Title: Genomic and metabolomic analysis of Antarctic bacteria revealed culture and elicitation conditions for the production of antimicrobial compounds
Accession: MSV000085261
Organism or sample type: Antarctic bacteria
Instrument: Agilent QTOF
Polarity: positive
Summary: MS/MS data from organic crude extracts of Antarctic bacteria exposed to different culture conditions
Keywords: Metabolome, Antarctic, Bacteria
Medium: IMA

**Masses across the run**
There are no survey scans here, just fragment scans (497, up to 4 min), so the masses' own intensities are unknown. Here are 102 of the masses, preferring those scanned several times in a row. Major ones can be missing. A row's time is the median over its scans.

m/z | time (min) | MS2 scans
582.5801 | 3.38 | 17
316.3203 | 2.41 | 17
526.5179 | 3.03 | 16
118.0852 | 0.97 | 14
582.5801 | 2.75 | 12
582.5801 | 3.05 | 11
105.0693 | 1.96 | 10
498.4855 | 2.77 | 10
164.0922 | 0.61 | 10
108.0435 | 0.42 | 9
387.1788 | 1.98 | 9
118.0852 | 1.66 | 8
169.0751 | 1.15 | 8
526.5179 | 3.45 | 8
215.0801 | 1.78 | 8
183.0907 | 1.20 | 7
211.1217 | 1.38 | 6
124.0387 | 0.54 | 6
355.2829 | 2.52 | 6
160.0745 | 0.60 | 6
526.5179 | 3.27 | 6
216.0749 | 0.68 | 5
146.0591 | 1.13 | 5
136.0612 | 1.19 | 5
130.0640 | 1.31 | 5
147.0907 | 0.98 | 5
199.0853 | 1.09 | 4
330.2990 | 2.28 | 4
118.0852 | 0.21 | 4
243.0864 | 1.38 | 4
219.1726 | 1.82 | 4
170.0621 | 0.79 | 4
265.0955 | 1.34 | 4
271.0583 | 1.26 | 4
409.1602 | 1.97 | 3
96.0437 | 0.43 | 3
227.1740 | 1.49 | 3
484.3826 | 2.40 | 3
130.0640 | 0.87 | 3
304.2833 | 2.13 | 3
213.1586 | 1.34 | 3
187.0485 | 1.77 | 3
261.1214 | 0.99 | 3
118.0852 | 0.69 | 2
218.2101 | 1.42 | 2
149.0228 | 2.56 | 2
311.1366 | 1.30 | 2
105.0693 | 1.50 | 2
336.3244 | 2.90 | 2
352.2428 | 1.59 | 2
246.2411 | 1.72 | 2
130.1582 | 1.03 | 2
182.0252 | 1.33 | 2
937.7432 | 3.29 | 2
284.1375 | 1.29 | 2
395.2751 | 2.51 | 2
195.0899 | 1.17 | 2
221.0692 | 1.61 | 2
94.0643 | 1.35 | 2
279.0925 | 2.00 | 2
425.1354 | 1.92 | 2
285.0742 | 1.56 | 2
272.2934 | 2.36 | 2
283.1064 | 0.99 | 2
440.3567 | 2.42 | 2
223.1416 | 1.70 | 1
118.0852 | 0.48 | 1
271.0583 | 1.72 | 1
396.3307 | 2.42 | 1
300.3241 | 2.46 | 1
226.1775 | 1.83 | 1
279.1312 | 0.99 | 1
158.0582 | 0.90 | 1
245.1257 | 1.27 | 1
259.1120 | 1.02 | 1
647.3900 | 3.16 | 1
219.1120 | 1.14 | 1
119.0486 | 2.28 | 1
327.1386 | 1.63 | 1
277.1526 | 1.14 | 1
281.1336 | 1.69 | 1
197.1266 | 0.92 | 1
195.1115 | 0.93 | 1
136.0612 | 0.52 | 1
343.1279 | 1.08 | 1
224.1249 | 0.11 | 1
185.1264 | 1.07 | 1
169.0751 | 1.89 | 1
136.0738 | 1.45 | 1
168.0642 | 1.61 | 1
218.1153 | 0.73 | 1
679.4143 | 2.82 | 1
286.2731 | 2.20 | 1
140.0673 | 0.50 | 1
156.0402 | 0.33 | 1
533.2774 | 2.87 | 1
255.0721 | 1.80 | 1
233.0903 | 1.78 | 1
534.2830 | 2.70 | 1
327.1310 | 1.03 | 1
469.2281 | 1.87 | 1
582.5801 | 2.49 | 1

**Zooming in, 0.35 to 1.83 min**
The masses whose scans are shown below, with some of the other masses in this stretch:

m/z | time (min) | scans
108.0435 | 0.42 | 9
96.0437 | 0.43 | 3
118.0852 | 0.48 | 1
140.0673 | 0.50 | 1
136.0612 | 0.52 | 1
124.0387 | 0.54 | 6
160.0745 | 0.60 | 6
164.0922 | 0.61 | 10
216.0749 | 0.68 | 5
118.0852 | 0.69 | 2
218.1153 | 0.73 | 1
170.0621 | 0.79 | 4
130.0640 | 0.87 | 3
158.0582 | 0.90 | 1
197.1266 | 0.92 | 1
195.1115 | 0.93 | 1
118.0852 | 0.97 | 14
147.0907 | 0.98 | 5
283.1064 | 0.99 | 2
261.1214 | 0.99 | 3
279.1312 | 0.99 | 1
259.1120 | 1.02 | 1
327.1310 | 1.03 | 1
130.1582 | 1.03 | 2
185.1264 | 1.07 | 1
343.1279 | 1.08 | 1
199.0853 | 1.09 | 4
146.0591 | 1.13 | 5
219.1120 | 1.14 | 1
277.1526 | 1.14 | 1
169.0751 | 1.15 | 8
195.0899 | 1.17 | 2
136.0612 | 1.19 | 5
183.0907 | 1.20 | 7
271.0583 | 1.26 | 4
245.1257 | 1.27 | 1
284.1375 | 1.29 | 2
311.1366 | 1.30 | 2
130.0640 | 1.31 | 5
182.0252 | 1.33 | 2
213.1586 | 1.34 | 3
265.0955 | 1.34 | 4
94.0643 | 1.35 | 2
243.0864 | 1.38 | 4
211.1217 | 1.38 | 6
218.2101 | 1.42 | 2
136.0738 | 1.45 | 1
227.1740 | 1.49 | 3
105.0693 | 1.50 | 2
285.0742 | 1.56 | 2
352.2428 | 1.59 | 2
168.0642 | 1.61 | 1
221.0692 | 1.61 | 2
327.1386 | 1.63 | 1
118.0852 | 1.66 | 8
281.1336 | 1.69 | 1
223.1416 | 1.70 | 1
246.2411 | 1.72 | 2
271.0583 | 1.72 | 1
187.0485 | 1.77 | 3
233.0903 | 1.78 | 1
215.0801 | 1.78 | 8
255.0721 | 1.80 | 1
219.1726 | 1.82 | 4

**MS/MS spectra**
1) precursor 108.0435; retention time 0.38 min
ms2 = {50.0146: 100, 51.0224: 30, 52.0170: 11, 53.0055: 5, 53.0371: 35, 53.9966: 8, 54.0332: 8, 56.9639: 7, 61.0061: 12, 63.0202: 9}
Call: Ion formula probably C6H6NO+.
Fragment ions: m/z 51.0224 C4H3+ (loss of C2H3NO); m/z 53.0371 C4H5+ (loss of C2HNO); m/z 53.9966 C2NO+ (loss of C4H6); m/z 54.0332 C3H4N+ (loss of C3H2O)

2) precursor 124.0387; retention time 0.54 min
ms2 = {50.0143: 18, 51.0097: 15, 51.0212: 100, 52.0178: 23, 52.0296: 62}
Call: The ion is C6H6NO2+. Class: Pyridines and derivatives.
Fragment ions: m/z 51.0212 C4H3+ (loss of C2H3NO2); m/z 52.0178 C3H2N+ (loss of C3H4O2)

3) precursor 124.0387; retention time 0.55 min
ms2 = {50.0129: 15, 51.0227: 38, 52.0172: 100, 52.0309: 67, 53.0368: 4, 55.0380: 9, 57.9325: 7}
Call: Putatively nicotinic acid (C6H5NO2, [M+H]+): O=C(O)c1cccnc1. Belongs to Organoheterocyclic compounds > Pyridines and derivatives.
Fragment ions: m/z 51.0227 C4H3+ (loss of C2H3NO2); m/z 52.0172 C3H2N+ (loss of C3H4O2)

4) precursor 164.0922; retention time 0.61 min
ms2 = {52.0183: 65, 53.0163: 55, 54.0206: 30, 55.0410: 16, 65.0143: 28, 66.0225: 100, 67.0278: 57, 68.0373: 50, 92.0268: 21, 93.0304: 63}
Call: Likely formula C7H9N5 ([M+H]+, ion C7H10N5+).
Fragment ions: m/z 52.0183 C3H2N+ (loss of C4H8N4); m/z 65.0143 C3HN2+ (loss of C4H9N3); m/z 67.0278 C3H3N2+ (loss of C4H7N3)
Structure candidates for C7H9N5 [M+H]+, most likely first: 16% 6-dimethylaminopurine, CN(C)c1ncnc2nc[nH]c12; 84% not listed

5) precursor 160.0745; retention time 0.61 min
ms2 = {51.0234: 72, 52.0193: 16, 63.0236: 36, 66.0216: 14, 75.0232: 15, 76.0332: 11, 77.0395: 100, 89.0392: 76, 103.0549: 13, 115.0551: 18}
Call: Likely formula C10H9NO ([M+H]+, ion C10H10NO+).
Fragment ions: m/z 51.0234 C4H3+ (loss of C6H7NO); m/z 52.0193 C3H2N+ (loss of C7H8O); m/z 63.0236 C5H3+ (loss of C5H7NO); m/z 77.0395 C6H5+ (loss of C4H5NO); m/z 89.0392 C7H5+ (loss of C3H5NO); m/z 103.0549 C8H7+ (loss of C2H3NO); m/z 115.0551 C9H7+ (loss of CH3NO)

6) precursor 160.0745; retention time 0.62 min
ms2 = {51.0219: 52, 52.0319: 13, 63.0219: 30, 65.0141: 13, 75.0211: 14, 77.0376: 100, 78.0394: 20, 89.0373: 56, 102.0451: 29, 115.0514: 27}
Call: The ion is C10H10NO+.
Fragment ions: m/z 51.0219 C4H3+ (loss of C6H7NO); m/z 63.0219 C5H3+ (loss of C5H7NO); m/z 77.0376 C6H5+ (loss of C4H5NO); m/z 89.0373 C7H5+ (loss of C3H5NO)

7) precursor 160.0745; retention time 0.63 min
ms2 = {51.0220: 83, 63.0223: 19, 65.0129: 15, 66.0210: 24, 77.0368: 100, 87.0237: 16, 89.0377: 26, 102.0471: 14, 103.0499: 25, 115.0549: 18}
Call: The ion is C10H10NO+.
Fragment ions: m/z 51.0220 C4H3+ (loss of C6H7NO); m/z 63.0223 C5H3+ (loss of C5H7NO); m/z 77.0368 C6H5+ (loss of C4H5NO); m/z 89.0377 C7H5+ (loss of C3H5NO); m/z 115.0549 C9H7+ (loss of CH3NO)

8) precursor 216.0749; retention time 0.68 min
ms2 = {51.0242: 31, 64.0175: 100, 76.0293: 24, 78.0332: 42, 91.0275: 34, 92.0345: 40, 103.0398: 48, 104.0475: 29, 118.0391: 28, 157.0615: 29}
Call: Likely formula C11H9N3O2 ([M+H]+, ion C11H10N3O2+). A better scan would help confirm this.
Fragment ions: m/z 51.0242 C4H3+ (loss of C7H7N3O2); m/z 64.0175 C4H2N+ (loss of C7H8N2O2); m/z 78.0332 C5H4N+ (loss of C6H6N2O2); m/z 91.0275 C5H3N2+ (loss of C6H7NO2); m/z 104.0475 C7H6N+ (loss of C4H4N2O2); m/z 118.0391 C6H4N3+ (loss of C5H6O2)

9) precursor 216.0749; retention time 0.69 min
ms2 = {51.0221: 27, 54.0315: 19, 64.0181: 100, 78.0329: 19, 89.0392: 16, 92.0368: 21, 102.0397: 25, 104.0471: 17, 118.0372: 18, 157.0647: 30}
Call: Ion formula probably C11H10N3O2+. A better scan would help confirm this.
Fragment ions: m/z 51.0221 C4H3+ (loss of C7H7N3O2); m/z 64.0181 C4H2N+ (loss of C7H8N2O2); m/z 78.0329 C5H4N+ (loss of C6H6N2O2); m/z 89.0392 C7H5+ (loss of C4H5N3O2)

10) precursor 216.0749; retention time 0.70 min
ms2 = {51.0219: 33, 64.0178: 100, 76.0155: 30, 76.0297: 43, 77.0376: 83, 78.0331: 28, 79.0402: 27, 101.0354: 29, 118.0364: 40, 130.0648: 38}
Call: Ion formula probably C11H10N3O2+. A better scan would help confirm this.
Fragment ions: m/z 51.0219 C4H3+ (loss of C7H7N3O2); m/z 64.0178 C4H2N+ (loss of C7H8N2O2); m/z 77.0376 C6H5+ (loss of C5H5N3O2); m/z 78.0331 C5H4N+ (loss of C6H6N2O2); m/z 101.0354 C3H5N2O2+ (loss of C8H5N); m/z 130.0648 C9H8N+ (loss of C2H2N2O2)

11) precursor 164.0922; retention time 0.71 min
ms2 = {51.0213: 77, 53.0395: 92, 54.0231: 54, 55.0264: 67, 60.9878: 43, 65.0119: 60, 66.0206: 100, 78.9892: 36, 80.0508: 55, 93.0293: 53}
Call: [M+H]+ of C7H9N5; best candidate, uncertain: 6-dimethylaminopurine, CN(C)c1ncnc2nc[nH]c12.
Fragment ions: m/z 51.0213 C4H3+ (loss of C3H7N5); m/z 53.0395 C4H5+ (loss of C3H5N5); m/z 65.0119 C3HN2+ (loss of C4H9N3); m/z 80.0508 C5H6N+ (loss of C2H4N4)
Structure candidates for C7H9N5 [M+H]+, most likely first: 58% 6-dimethylaminopurine, CN(C)c1ncnc2nc[nH]c12; 42% not listed

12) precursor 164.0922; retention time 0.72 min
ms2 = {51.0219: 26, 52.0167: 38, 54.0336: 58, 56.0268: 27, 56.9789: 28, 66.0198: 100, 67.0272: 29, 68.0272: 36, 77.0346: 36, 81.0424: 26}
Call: Likely formula C7H9N5 ([M+H]+, ion C7H10N5+). Much of the strong signal is not assigned to this ion.

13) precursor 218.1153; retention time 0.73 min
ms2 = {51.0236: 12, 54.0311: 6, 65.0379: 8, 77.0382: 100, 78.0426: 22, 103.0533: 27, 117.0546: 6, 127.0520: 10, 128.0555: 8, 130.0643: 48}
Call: Likely formula C13H15NO2 ([M+H]+, ion C13H16NO2+). Class: Indoles and derivatives.
Fragment ions: m/z 51.0236 C4H3+ (loss of C9H13NO2); m/z 65.0379 C5H5+ (loss of C8H11NO2); m/z 77.0382 C6H5+ (loss of C7H11NO2); m/z 103.0533 C8H7+ (loss of C5H9NO2); m/z 130.0643 C9H8N+ (loss of C4H8O2)

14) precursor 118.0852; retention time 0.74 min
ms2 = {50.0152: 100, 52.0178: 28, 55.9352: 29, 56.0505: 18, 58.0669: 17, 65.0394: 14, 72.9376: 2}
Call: The ion is C5H12NO2+.
Fragment ions: m/z 56.0505 C3H6N+ (loss of C2H6O2); m/z 65.0394 C5H5+ (loss of 2 H2O + NH3)

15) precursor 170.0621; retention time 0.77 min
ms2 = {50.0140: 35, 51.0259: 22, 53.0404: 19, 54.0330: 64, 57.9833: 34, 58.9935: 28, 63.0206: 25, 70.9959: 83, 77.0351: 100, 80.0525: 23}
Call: The ion is C8H12NOS+. A better scan would help confirm this. Much of the strong signal is not assigned to this ion.

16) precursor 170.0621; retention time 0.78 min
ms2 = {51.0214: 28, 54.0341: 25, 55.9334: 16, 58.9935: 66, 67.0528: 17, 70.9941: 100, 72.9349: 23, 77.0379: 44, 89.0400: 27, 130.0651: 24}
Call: The ion is C8H12NOS+. A better scan would help confirm this.
Fragment ions: m/z 51.0214 C4H3+ (loss of C4H9NOS); m/z 54.0341 C3H4N+ (loss of C5H8OS); m/z 58.9935 C2H3S+ (loss of C6H9NO); m/z 67.0528 C5H7+ (loss of C3H5NOS); m/z 70.9941 C3H3S+ (loss of C5H9NO); m/z 77.0379 C6H5+ (loss of C2H7NOS)

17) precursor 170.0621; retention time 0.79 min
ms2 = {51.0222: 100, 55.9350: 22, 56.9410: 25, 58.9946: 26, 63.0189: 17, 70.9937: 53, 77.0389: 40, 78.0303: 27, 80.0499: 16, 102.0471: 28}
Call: The ion is C8H12NOS+. A better scan would help confirm this.
Fragment ions: m/z 51.0222 C4H3+ (loss of C4H9NOS); m/z 58.9946 C2H3S+ (loss of C6H9NO); m/z 70.9937 C3H3S+ (loss of C5H9NO); m/z 77.0389 C6H5+ (loss of C2H7NOS); m/z 80.0499 C5H6N+ (loss of C3H6OS)

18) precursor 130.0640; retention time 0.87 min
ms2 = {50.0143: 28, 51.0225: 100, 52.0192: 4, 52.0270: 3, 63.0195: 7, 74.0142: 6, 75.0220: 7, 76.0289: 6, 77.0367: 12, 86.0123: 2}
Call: Neutral formula C9H7N ([M+H]+); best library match Quinoline, SMILES c1ccc2ncccc2c1. Stereochemistry is not determined. Class: Organoheterocyclic compounds / Quinolines and derivatives.
Fragment ions: m/z 51.0225 C4H3+ (loss of C5H5N); m/z 77.0367 C6H5+ phenyl

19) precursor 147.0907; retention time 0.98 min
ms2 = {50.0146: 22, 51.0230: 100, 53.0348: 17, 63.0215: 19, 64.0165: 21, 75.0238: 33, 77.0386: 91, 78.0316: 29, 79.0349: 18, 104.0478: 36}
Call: The ion is C9H11N2+.
Fragment ions: m/z 51.0230 C4H3+ (loss of C5H8N2); m/z 63.0215 C5H3+ (loss of C4H8N2); m/z 64.0165 C4H2N+ (loss of C5H9N); m/z 77.0386 C6H5+ (loss of C3H6N2); m/z 104.0478 C7H6N+ (loss of C2H5N)

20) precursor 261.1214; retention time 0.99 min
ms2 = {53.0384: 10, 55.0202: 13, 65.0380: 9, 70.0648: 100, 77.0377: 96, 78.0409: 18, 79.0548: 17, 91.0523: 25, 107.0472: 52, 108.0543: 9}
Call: [M+H]+ of C14H16N2O3: cyclo(tyrosyl-prolyl), O=C1NC(Cc2ccc(O)cc2)C(=O)N2CCCC12, or an isomer much like it. Class: Carboxylic acids and derivatives.
Fragment ions: m/z 53.0384 C4H5+; m/z 65.0380 C5H5+ (loss of C9H12N2O3); m/z 70.0648 C4H8N+ (loss of C10H9NO3); m/z 77.0377 C6H5+ (loss of C8H12N2O3); m/z 79.0548 C6H7+ (loss of C8H10N2O3); m/z 91.0523 C7H7+ (loss of C7H10N2O3); m/z 107.0472 C7H7O+ (loss of C7H10N2O2)

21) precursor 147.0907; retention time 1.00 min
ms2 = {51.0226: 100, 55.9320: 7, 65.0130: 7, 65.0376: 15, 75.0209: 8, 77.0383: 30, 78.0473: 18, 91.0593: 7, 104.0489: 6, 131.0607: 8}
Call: The ion is C9H11N2+.
Fragment ions: m/z 51.0226 C4H3+ (loss of C5H8N2); m/z 65.0130 C3HN2+ (loss of C6H10); m/z 65.0376 C5H5+ (loss of C4H6N2); m/z 77.0383 C6H5+ (loss of C3H6N2); m/z 104.0489 C7H6N+ (loss of C2H5N); m/z 131.0607 C8H7N2+ (loss of CH4)

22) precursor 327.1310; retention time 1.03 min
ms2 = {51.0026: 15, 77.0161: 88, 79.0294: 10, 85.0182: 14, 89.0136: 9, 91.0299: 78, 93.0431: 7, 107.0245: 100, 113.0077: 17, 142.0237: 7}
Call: Tentatively O=C1NC(Cc2ccc(O)cc2)C(=O)NC1Cc1ccc(O)cc1 or a related isomer (C18H18N2O4, [M+H]+). Class: Carboxylic acids and derivatives. A better scan would help confirm this.
Fragment ions: m/z 79.0294 C4H3N2+; m/z 91.0299 C5H3N2+; m/z 93.0431 C5H5N2+; m/z 107.0245 C5H3N2O+

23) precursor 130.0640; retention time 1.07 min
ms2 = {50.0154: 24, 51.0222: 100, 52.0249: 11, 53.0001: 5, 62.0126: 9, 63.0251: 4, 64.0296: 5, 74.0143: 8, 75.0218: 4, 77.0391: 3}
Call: Putatively Quinoline (C9H7N, [M+H]+): c1ccc2ncccc2c1. (Organoheterocyclic compounds / Quinolines and derivatives).
Fragment ions: m/z 51.0222 C4H3+ (loss of C5H5N); m/z 77.0391 C6H5+ phenyl

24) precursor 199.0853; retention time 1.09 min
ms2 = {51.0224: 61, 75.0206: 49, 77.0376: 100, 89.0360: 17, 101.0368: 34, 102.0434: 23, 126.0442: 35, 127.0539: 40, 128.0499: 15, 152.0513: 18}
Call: The ion is C12H11N2O+. This ion alone may not settle the call.
Fragment ions: m/z 51.0224 C4H3+ (loss of C8H8N2O); m/z 77.0376 C6H5+ (loss of C6H6N2O); m/z 101.0368 C8H5+ (loss of C4H6N2O); m/z 127.0539 C10H7+ (loss of C2H4N2O); m/z 128.0499 C9H6N+ (loss of C3H5NO)

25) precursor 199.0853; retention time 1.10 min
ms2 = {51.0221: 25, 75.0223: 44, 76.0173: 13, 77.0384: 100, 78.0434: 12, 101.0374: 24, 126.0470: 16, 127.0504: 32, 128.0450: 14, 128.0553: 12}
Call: Likely formula C12H10N2O ([M+H]+, ion C12H11N2O+).
Fragment ions: m/z 51.0221 C4H3+ (loss of C8H8N2O); m/z 77.0384 C6H5+ (loss of C6H6N2O); m/z 101.0374 C8H5+ (loss of C4H6N2O)

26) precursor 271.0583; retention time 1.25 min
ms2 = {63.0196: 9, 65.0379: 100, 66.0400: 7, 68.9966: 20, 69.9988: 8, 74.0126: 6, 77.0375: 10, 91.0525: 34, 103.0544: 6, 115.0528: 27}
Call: The ion is C15H11O5+.
Fragment ions: m/z 65.0379 C5H5+; m/z 68.9966 C3HO2+; m/z 77.0375 C6H5+ (loss of C9H6O5); m/z 91.0525 C7H7+ (loss of C8H4O5); m/z 103.0544 C8H7+ (loss of C7H4O5); m/z 115.0528 C9H7+ (loss of C6H4O5)

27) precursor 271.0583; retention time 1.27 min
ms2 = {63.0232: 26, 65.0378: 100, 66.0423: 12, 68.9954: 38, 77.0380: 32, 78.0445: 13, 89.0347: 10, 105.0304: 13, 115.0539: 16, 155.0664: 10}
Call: The ion is C15H11O5+.
Fragment ions: m/z 63.0232 C5H3+; m/z 65.0378 C5H5+; m/z 68.9954 C3HO2+; m/z 77.0380 C6H5+ (loss of C9H6O5); m/z 115.0539 C9H7+ (loss of C6H4O5)

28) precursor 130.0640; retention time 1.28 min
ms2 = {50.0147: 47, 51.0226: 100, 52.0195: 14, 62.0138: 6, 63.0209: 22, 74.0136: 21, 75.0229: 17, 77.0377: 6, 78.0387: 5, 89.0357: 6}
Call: Quinoline, C9H7N, [M+H]+, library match (level 2). SMILES c1ccc2ncccc2c1. Class: Quinolines and derivatives.
Fragment ions: m/z 51.0226 C4H3+ (loss of C5H5N); m/z 77.0377 C6H5+ phenyl

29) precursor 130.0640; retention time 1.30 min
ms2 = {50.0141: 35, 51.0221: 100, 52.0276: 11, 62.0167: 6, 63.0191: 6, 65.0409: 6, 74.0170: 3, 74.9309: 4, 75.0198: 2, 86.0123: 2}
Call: Level 2: Quinoline | C9H7N | [M+H]+ | c1ccc2ncccc2c1 Stereochemistry is not determined. Class: Quinolines and derivatives.
Fragment ions: m/z 51.0221 C4H3+ (loss of C5H5N)

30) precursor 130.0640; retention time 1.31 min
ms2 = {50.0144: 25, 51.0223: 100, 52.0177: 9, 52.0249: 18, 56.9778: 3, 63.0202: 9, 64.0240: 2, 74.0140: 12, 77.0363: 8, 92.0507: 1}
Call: Level 3: C9H7N | [M+H]+ | Quinoline or isomer | c1cccc2ncccc12. Compound class: Organoheterocyclic compounds > Quinolines and derivatives.
Fragment ions: m/z 51.0223 C4H3+ (loss of C5H5N)

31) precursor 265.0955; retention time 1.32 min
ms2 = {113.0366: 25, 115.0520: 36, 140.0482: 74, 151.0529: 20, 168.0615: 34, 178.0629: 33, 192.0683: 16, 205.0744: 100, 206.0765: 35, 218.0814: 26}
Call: Likely formula C16H12N2O2 ([M+H]+, ion C16H13N2O2+).
Fragment ions: m/z 113.0366 C9H5+ (loss of C7H8N2O2); m/z 140.0482 C10H6N+ (loss of C6H7NO2); m/z 151.0529 C12H7+ (loss of C4H6N2O2); m/z 178.0629 C13H8N+ (loss of C3H5NO2); m/z 205.0744 C14H9N2+ (loss of C2H4O2)
Structure candidates for C16H12N2O2 [M+H]+, most likely first: 22% Perlolyrine, OCc1ccc(-c2nccc3c2[nH]c2ccccc23)o1; 7% 2-(1H-indolizino[8,7-b]indol-2-yl)acetic acid, O=C(O)CC1=Cn2ccc3c4ccccc4nc-3c2C1; 3% [2-(9H-pyrido[3,4-b]indol-1-yl)furan-3-yl]methanol, OCc1ccoc1-c1nccc2c1[nH]c1ccccc12; 68% not listed

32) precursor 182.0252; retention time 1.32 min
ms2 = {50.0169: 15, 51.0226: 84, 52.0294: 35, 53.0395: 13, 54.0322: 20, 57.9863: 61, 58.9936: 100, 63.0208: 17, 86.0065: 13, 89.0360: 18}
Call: Likely formula C8H7NO2S ([M+H]+, ion C8H8NO2S+). A better scan would help confirm this.
Fragment ions: m/z 51.0226 C4H3+ (loss of C4H5NO2S); m/z 53.0395 C4H5+ (loss of C4H3NO2S); m/z 54.0322 C3H4N+ (loss of C5H4O2S); m/z 58.9936 C2H3S+ (loss of C6H5NO2); m/z 86.0065 C3H4NS+ (loss of C5H4O2)

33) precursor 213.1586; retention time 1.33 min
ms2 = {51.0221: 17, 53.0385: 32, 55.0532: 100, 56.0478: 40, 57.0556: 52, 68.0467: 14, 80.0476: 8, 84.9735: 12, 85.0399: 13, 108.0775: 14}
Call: The ion is C11H21N2O2+.
Fragment ions: m/z 51.0221 C4H3+ (loss of C7H18N2O2); m/z 53.0385 C4H5+ (loss of C7H16N2O2); m/z 55.0532 C4H7+ (loss of C7H14N2O2); m/z 56.0478 C3H6N+ (loss of C8H15NO2); m/z 80.0476 C5H6N+ (loss of C6H15NO2); m/z 85.0399 C3H5N2O+ (loss of C8H16O)

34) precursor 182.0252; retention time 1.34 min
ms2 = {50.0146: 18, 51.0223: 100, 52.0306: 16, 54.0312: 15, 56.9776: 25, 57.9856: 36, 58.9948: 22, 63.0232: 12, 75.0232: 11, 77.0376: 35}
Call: Likely formula C8H7NO2S ([M+H]+, ion C8H8NO2S+). A better scan would help confirm this.
Fragment ions: m/z 51.0223 C4H3+ (loss of C4H5NO2S); m/z 56.9776 C2HS+ (loss of C6H7NO2); m/z 58.9948 C2H3S+ (loss of C6H5NO2); m/z 63.0232 C5H3+ (loss of C3H5NO2S); m/z 77.0376 C6H5+ (loss of C2H3NO2S)

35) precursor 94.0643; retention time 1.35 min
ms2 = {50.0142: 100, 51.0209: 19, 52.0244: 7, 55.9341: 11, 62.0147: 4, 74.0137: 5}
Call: The ion is C6H8N+. Class: Benzene and substituted derivatives. A better scan would help confirm this.

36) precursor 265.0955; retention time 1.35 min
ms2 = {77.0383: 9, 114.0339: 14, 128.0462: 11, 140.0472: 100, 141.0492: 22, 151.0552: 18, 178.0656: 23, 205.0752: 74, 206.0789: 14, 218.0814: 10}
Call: The ion is C16H13N2O2+. A better scan would help confirm this. Much of the strong signal is not assigned to this ion.

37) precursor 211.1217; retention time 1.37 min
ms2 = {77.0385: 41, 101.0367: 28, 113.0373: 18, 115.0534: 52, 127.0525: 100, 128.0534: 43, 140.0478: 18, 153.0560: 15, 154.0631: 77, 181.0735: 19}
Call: Likely formula C14H14N2 ([M+H]+, ion C14H15N2+).
Fragment ions: m/z 77.0385 C6H5+ (loss of C8H10N2); m/z 101.0367 C8H5+ (loss of C6H10N2); m/z 113.0373 C9H5+ (loss of C5H10N2); m/z 115.0534 C9H7+ (loss of C5H8N2); m/z 127.0525 C10H7+ (loss of C4H8N2); m/z 140.0478 C10H6N+ (loss of C4H9N); m/z 154.0631 C11H8N+ (loss of C3H7N)
Structure candidates for C14H14N2 [M+H]+, most likely first: 41% 1-propyl-9H-pyrido[3,4-b]indole, CCCc1nccc2c1[nH]c1ccccc12; 59% not listed

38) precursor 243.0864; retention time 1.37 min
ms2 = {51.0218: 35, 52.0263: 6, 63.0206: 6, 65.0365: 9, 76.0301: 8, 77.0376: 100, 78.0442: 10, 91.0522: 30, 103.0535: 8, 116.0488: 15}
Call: C12H10N4O2, seen as [M+H]+; assigned to lumichrome, Cc1cc2nc3[nH]c(=O)[nH]c(=O)c3nc2cc1C. Class: Pteridines and derivatives.
Fragment ions: m/z 51.0218 C4H3+ (loss of C8H8N4O2); m/z 77.0376 C6H5+ phenyl; m/z 103.0535 C8H7+ (loss of C4H4N4O2); m/z 116.0488 C8H6N+ (loss of C4H5N3O2)
Structure candidates for C12H10N4O2 [M+H]+, most likely first: 96% lumichrome, Cc1cc2nc3[nH]c(=O)[nH]c(=O)c3nc2cc1C; 4% not listed

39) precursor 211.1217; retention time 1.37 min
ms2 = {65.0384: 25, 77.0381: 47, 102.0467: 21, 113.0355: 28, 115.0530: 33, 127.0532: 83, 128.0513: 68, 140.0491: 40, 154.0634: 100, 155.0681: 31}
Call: Likely formula C14H14N2 ([M+H]+, ion C14H15N2+).
Fragment ions: m/z 65.0384 C5H5+ (loss of C9H10N2); m/z 77.0381 C6H5+ (loss of C8H10N2); m/z 115.0530 C9H7+ (loss of C5H8N2); m/z 127.0532 C10H7+ (loss of C4H8N2); m/z 140.0491 C10H6N+ (loss of C4H9N); m/z 154.0634 C11H8N+ (loss of C3H7N)
Structure candidates for C14H14N2 [M+H]+, most likely first: 41% 1-propyl-9H-pyrido[3,4-b]indole, CCCc1nccc2c1[nH]c1ccccc12; 59% not listed

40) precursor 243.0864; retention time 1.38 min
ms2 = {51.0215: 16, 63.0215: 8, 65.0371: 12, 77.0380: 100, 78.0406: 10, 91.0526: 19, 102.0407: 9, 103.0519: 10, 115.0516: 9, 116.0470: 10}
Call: Tentative: lumichrome (C12H10N4O2, [M+H]+), Cc1cc2nc3[nH]c(=O)[nH]c(=O)c3nc2cc1C, or a close isomer. Belongs to Pteridines and derivatives.
Fragment ions: m/z 51.0215 C4H3+ (loss of C8H8N4O2); m/z 63.0215 C5H3+ (loss of C7H8N4O2); m/z 65.0371 C5H5+ (loss of C7H6N4O2); m/z 77.0380 C6H5+ (loss of C6H6N4O2); m/z 91.0526 C7H7+ (loss of C5H4N4O2)

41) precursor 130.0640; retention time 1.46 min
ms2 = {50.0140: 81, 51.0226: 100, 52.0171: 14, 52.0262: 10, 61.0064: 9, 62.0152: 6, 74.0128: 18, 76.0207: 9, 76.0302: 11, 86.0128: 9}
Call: Formula C9H7N, ion [M+H]+. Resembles Quinoline (c1ccc2ncccc2c1) but not peak for peak; possibly an isomer. (Organoheterocyclic compounds / Quinolines and derivatives).
Fragment ions: m/z 51.0226 C4H3+ (loss of C5H5N)

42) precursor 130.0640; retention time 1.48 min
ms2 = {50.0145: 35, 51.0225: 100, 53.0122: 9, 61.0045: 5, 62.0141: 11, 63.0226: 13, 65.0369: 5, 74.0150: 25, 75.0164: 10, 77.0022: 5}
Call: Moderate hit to Quinoline, c1ccc2ncccc2c1; C9H7N as [M+H]+. The formula is firmer than the structure. Belongs to Organoheterocyclic compounds > Quinolines and derivatives.
Fragment ions: m/z 51.0225 C4H3+ (loss of C5H5N); m/z 63.0226 C5H3+ (loss of C4H5N)

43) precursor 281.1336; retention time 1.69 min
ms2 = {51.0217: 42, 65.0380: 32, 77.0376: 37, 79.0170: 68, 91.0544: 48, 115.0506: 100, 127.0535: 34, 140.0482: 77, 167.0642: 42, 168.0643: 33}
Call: Small ions: 91.0544 C7H7+. Often a marker: 91.0544 (benzyl or tropylium); isomers are possible.

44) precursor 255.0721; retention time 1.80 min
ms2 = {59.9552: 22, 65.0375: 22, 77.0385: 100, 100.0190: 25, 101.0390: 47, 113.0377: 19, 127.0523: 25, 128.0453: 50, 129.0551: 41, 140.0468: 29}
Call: Small ions: 101.0390 C8H5+, 77.0385 C6H5+.

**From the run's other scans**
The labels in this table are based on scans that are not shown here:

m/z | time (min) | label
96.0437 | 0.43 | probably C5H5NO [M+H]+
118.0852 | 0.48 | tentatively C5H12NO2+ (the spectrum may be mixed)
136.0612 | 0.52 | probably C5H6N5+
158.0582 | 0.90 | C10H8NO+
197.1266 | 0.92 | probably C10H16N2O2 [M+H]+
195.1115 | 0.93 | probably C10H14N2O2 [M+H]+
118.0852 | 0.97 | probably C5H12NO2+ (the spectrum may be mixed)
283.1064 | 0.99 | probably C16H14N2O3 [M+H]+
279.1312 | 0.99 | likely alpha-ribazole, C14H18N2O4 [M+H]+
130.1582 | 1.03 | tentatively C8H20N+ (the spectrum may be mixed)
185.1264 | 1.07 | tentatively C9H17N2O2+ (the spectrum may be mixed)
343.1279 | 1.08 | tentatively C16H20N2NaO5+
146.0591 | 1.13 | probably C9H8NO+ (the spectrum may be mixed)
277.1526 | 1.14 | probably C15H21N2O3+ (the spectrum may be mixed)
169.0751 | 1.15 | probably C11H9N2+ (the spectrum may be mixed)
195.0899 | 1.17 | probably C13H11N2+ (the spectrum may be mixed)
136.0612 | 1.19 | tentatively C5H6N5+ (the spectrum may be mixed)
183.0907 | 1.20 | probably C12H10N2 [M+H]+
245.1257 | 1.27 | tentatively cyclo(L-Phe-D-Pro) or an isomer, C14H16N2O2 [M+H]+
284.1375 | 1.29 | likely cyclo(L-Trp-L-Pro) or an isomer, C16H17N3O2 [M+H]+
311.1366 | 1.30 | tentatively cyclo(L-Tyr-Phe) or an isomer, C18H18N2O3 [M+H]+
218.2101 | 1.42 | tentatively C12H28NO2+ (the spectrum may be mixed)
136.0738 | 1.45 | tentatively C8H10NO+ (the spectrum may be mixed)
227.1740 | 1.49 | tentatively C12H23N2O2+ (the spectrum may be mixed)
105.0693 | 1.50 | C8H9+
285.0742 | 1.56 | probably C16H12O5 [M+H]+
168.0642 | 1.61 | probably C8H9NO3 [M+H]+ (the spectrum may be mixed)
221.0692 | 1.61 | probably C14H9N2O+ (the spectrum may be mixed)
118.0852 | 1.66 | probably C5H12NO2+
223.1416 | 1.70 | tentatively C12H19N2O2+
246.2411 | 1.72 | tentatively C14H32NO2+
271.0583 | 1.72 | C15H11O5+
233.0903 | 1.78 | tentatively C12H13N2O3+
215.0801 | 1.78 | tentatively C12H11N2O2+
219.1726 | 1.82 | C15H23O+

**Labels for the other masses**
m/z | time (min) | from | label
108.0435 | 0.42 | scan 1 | tentatively C6H6NO+
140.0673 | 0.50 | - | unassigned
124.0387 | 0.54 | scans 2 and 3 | putatively nicotinic acid, C6H5NO2 [M+H]+
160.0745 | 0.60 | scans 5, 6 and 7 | probably C10H9NO [M+H]+
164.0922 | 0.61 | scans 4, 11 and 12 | tentatively 6-dimethylaminopurine, C7H9N5 [M+H]+
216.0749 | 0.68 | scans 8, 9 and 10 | probably C11H9N3O2 [M+H]+
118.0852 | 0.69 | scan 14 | C5H12NO2+
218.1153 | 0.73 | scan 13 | probably C13H15NO2 [M+H]+
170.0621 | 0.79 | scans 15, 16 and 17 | probably C8H12NOS+ (the spectrum may be mixed)
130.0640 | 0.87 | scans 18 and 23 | putatively Quinoline, C9H7N [M+H]+
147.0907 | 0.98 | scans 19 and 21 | C9H11N2+
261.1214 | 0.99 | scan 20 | cyclo(tyrosyl-prolyl) or an isomer, C14H16N2O3 [M+H]+
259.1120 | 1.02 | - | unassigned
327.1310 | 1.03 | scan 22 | tentatively O=C1NC(Cc2ccc(O)cc2)C(=O)NC1Cc1ccc(O)cc1 or an isomer, C18H18N2O4 [M+H]+
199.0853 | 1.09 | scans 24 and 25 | probably C12H10N2O [M+H]+
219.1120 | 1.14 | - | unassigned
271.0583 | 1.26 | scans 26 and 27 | C15H11O5+
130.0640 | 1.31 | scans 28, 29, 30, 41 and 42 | putatively Quinoline, C9H7N [M+H]+
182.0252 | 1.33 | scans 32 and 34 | probably C8H7NO2S [M+H]+
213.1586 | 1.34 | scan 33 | C11H21N2O2+
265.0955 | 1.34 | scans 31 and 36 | probably C16H12N2O2 [M+H]+
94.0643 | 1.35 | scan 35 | probably C6H8N+
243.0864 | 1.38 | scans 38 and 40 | lumichrome, C12H10N4O2 [M+H]+
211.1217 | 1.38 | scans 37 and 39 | probably C14H14N2 [M+H]+
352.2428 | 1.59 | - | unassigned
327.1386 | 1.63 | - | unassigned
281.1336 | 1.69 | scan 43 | unassigned
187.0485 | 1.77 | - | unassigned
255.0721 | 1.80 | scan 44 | unassigned